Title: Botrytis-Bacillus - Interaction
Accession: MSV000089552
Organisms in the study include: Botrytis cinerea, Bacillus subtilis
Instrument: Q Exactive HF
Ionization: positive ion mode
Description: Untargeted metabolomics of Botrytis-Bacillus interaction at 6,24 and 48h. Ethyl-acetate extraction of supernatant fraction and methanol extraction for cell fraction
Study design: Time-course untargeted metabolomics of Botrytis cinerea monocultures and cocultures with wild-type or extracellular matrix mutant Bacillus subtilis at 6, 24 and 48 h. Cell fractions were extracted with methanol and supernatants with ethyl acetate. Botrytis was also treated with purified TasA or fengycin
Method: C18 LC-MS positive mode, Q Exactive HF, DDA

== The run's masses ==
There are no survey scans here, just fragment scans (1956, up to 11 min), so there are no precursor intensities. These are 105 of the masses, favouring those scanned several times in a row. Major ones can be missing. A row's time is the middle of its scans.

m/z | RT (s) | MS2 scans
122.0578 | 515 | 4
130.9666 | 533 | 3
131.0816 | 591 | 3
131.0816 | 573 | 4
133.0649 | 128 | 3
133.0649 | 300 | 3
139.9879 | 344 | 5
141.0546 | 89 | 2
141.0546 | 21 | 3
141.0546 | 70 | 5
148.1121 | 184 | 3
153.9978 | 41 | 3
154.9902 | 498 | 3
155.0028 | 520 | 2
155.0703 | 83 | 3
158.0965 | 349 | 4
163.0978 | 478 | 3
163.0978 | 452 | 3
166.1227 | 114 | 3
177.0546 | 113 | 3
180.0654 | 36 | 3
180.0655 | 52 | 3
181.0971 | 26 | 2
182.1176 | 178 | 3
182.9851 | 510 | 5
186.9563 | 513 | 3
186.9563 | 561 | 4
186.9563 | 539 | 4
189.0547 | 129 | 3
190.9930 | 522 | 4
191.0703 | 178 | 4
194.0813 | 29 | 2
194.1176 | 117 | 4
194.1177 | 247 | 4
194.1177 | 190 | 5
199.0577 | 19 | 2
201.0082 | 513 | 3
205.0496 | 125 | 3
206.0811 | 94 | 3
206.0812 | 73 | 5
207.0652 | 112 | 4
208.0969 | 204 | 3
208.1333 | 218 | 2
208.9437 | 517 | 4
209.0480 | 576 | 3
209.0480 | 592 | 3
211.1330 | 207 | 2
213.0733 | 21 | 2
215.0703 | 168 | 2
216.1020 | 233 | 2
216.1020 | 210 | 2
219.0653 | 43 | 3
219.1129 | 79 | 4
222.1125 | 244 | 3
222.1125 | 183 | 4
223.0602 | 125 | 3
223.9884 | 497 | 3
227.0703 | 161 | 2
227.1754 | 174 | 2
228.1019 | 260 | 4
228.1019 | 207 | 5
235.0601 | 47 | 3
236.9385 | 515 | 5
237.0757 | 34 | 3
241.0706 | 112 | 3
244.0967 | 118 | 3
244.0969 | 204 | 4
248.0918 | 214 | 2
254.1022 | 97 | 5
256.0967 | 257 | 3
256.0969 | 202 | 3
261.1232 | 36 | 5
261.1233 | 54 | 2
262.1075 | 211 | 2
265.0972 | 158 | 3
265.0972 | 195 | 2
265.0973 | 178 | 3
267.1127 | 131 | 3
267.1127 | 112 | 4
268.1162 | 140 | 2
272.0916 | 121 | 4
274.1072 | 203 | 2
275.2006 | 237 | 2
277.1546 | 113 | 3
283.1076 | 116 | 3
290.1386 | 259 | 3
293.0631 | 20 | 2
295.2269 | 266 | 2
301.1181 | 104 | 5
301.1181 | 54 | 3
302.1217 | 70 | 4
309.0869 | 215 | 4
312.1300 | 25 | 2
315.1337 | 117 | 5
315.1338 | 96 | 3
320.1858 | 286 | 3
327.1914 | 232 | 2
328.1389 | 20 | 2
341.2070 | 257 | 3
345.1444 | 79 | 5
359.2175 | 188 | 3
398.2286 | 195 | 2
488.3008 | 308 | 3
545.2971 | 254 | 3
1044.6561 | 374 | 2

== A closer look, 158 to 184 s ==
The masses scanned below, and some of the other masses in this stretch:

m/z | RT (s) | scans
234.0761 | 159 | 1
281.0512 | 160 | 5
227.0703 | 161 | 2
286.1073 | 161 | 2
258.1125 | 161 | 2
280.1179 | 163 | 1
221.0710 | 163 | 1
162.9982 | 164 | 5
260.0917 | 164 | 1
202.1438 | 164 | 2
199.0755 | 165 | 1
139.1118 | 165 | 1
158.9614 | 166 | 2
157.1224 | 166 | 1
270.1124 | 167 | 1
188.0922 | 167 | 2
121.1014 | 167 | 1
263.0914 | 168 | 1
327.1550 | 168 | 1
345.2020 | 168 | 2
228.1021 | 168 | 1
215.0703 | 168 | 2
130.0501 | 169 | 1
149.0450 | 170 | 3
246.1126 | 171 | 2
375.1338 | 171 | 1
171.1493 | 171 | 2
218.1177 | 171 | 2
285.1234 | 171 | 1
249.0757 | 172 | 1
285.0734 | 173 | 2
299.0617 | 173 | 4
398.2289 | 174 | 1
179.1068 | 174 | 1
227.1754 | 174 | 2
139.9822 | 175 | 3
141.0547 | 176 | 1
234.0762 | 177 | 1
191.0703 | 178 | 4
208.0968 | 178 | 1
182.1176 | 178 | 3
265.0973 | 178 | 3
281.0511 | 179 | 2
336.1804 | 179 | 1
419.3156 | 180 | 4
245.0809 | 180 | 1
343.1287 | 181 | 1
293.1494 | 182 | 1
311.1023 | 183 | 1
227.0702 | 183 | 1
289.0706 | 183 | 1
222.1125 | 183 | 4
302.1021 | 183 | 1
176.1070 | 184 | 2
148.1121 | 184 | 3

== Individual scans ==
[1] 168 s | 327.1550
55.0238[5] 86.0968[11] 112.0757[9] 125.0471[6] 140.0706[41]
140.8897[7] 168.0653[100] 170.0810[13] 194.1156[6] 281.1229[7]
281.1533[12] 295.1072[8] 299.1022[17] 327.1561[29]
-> Likely formula C15H22N2O6 ([M+H]+, ion C15H23N2O6+). Confidence 0.96.

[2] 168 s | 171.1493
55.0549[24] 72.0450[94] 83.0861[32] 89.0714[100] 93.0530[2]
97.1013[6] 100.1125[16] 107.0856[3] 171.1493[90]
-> Likely formula C9H18N2O ([M+H]+, ion C9H19N2O+). Confidence 0.89.
Candidates for C9H18N2O [M+H]+, with the chance of each: 0.28 3-Cyclohexyl-1,1-dimethylurea, CN(C)C(=O)NC1CCCCC1; 0.72 other

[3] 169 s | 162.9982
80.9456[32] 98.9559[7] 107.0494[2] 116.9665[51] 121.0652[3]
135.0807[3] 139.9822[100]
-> Reads as inorganic or metal-containing ion. Confidence 0.80.

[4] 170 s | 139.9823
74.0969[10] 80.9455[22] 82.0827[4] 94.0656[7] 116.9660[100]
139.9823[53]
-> Reads as inorganic or metal-containing ion. Confidence 0.65.

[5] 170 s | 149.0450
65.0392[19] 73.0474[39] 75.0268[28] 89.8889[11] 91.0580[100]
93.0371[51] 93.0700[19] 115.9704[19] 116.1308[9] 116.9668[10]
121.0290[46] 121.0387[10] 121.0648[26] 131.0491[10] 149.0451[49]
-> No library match. No formula scored well.

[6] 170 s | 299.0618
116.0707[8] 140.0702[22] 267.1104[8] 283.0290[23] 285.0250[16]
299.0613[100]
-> Tentative composition C12H16N2O3PS+. This scan alone may not settle the call.

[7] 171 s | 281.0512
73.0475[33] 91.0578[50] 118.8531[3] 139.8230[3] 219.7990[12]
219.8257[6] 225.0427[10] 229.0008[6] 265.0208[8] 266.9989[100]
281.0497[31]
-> Reads as siloxane background ion. Confidence 0.95.

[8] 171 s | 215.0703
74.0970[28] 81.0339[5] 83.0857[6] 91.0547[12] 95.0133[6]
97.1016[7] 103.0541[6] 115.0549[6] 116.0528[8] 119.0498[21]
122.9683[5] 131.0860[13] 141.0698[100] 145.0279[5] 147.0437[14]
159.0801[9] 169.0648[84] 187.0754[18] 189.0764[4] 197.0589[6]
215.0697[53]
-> Assigned product ions: 187.0754 C12H11O2+, 169.0648 C12H9O+, 147.0437 C9H7O2+, 141.0698 C11H9+, 131.0860 C10H11+, 119.0498 C8H7O+. The ion is C13H11O3+. Confidence 1.00.

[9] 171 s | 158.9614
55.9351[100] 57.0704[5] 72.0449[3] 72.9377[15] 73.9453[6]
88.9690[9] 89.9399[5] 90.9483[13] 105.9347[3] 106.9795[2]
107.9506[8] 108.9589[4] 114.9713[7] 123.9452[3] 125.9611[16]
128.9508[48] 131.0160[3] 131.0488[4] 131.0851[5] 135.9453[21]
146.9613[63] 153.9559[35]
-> Reads as salt cluster ion. Confidence 0.80.

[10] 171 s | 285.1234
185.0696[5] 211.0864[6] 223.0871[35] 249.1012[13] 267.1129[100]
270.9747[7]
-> Assigned ions: 267.1129 C16H15N2O2+, 223.0871 C14H11N2O+, 211.0864 C13H11N2O+. [M+H]+ of C16H16N2O3; a weak lead is Fusarindole D, O=C(CCC(O)CO)c1nccc2c1[nH]c1ccccc12 or something close to it. Confidence 0.51.
Candidates for C16H16N2O3 [M+H]+, with the chance of each: 0.31 Fusarindole D, O=C(CCC(O)CO)c1nccc2c1[nH]c1ccccc12; 0.08 Fusarindole E, O=C(c1nccc2c1[nH]c1ccccc12)C(O)CCCO; 0.03 CC(O)C(O)CC(=O)c1nccc2c1[nH]c1ccccc12 (in silico); 0.58 other

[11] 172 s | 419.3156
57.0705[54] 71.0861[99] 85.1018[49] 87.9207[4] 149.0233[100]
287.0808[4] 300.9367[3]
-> Assigned product ions: 149.0233 C8H5O3+, 71.0861 C5H11+. Likely formula C26H42O4 ([M+H]+, ion C26H43O4+). Confidence 0.98.

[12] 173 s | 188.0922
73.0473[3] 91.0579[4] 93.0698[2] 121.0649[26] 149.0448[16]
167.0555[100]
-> Reads as siloxane background ion. Confidence 0.95.

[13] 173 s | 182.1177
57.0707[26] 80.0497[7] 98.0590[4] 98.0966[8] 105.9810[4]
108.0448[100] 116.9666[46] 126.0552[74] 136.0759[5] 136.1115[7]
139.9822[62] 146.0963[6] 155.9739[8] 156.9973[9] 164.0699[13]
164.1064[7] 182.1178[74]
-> Likely formula C10H15NO2 ([M+H]+, ion C10H16NO2+). Confidence 0.86.
Candidates for C10H15NO2 [M+H]+, with the chance of each: 0.14 Phlebopine A, CC(C)Cn1c(C=O)ccc1CO; 0.03 CC(C)(C)n1c(C=O)ccc1CO (in silico); 0.83 other

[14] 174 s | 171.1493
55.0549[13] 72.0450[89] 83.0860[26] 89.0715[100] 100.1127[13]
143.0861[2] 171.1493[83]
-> Likely formula C9H18N2O ([M+H]+, ion C9H19N2O+). Confidence 0.90.
Candidates for C9H18N2O [M+H]+, with the chance of each: 0.28 3-Cyclohexyl-1,1-dimethylurea, CN(C)C(=O)NC1CCCCC1; 0.72 other

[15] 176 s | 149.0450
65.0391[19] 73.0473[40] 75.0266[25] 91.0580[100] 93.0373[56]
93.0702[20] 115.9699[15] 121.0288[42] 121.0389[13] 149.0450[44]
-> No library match. No formula scored well.

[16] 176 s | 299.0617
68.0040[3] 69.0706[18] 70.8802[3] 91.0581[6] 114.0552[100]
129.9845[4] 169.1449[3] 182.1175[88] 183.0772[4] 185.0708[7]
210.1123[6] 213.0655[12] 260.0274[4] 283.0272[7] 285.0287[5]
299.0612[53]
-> Tentative composition C12H16N2O3PS+. This scan alone may not settle the call.

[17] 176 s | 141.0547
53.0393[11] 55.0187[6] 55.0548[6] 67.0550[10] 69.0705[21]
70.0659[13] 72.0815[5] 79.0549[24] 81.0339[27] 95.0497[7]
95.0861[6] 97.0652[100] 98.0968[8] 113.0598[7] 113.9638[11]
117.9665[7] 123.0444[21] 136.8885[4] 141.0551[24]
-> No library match. No formula scored well. Neutral losses: H2O to 123.0444, CO2 to 97.0652, C2H4O2 to 81.0339, C2H2O3 to 67.0550. Low-mass fragments fit 123.0444 C7H7O2+, 97.0652 C6H9O+, 95.0497 C6H7O+, 81.0339 C5H5O+, 79.0549 C6H7+.

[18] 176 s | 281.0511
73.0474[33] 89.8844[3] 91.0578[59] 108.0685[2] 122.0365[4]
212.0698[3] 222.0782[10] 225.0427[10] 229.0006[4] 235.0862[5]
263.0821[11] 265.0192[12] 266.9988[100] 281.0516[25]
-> Reads as siloxane background ion. Confidence 0.95.

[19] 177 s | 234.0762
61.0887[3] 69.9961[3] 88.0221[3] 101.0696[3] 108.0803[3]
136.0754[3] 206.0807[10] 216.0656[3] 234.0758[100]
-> Assigned product ions: 216.0656 C12H10NO3+, 206.0807 C11H12NO3+, 136.0754 C8H10NO+. Tentative composition C12H12NO4+. Confidence 0.79.
Candidates for C12H11NO4 [M+H]+, with the chance of each: 0.12 1-(2,4-dimethoxyphenyl)pyrrole-2,5-dione, COc1ccc(N2C(=O)C=CC2=O)c(OC)c1; 0.03 COc1ccc(C=C2C(=O)ON=C2C)cc1O; 0.85 other

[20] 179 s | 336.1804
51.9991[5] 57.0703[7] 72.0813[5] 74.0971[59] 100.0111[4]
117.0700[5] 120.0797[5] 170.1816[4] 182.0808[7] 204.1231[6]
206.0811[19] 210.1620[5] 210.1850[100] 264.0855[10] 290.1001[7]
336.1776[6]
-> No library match. No formula scored well. Low-mass fragments fit 72.0813 C4H10N+, 57.0703 C4H9+.

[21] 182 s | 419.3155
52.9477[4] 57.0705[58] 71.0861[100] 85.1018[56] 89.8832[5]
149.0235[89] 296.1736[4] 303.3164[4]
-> Likely formula C26H42O4 ([M+H]+, ion C26H43O4+). Confidence 0.98. Class: Benzene and substituted derivatives.

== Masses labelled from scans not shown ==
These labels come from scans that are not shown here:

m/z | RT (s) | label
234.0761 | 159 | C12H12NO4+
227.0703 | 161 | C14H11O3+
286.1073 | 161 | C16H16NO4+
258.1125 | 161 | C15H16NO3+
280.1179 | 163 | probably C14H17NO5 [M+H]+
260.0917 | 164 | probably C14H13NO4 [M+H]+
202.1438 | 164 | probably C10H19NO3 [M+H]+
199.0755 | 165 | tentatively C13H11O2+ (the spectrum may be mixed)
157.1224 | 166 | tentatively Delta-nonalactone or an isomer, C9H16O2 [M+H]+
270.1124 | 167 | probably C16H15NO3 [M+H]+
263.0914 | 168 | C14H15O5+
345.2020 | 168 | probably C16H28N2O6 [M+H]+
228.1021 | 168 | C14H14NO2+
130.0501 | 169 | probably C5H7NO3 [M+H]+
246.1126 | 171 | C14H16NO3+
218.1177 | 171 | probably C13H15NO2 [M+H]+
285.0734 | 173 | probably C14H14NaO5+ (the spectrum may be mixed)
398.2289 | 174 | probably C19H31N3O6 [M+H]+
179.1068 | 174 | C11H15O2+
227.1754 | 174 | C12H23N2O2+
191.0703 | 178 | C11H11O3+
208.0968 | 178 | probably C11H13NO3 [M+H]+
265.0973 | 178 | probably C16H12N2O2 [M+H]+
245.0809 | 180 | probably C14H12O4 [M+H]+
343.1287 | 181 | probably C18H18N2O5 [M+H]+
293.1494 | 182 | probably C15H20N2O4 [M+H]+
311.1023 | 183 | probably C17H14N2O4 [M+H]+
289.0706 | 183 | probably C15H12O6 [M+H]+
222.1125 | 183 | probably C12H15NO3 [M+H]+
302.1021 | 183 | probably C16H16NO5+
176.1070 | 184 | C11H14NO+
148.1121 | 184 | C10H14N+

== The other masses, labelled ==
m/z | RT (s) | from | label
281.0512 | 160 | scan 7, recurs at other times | probably a siloxane background ion (perhaps background, or a peak's tail)
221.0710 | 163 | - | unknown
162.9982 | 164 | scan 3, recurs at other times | probably an inorganic or metal-containing ion (perhaps background, or a peak's tail)
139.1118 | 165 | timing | probably [M+H-H2O]+ of the molecule that gives 157.1224 (tentatively Delta-nonalactone or an isomer)
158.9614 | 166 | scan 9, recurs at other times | probably a salt cluster ion (perhaps background, or a peak's tail)
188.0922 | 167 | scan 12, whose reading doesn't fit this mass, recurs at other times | unknown (perhaps background, or a peak's tail)
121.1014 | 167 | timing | probably [M+H-2H2O]+ of the molecule that gives 157.1224 (tentatively Delta-nonalactone or an isomer)
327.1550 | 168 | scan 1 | probably C15H22N2O6 [M+H]+
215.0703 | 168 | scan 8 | C13H11O3+
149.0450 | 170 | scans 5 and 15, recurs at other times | unknown (perhaps background, or a peak's tail)
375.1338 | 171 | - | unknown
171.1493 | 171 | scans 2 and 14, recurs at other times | probably C9H18N2O [M+H]+ (perhaps background, or a peak's tail)
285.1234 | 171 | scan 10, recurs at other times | tentatively Fusarindole D or an isomer, C16H16N2O3 [M+H]+ (perhaps background, or a peak's tail)
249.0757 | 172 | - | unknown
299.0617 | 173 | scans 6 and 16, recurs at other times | tentatively C12H16N2O3PS+ (perhaps background, or a peak's tail)
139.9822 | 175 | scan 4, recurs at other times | probably an inorganic or metal-containing ion (perhaps background, or a peak's tail)
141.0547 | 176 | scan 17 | unknown
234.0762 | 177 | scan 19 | tentatively C12H12NO4+
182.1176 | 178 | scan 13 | probably C10H15NO2 [M+H]+
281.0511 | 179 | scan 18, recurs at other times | probably a siloxane background ion (perhaps background, or a peak's tail)
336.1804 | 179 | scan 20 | unknown
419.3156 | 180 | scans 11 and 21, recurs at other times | probably C26H42O4 [M+H]+ (perhaps background, or a peak's tail)
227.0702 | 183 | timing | probably [M+H-H2O]+ of the molecule that gives 245.0809 (C14H12O4)

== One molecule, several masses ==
- At 166 s, 3 masses probably come from one molecule, tentatively Delta-nonalactone or an isomer (C9H16O2): 157.1224 [M+H]+, 139.1118 [M+H-H2O]+ and 121.1014 [M+H-2H2O]+.
- At 180 s, 2 masses probably come from one molecule, C14H12O4: 245.0809 [M+H]+ and 227.0702 [M+H-H2O]+.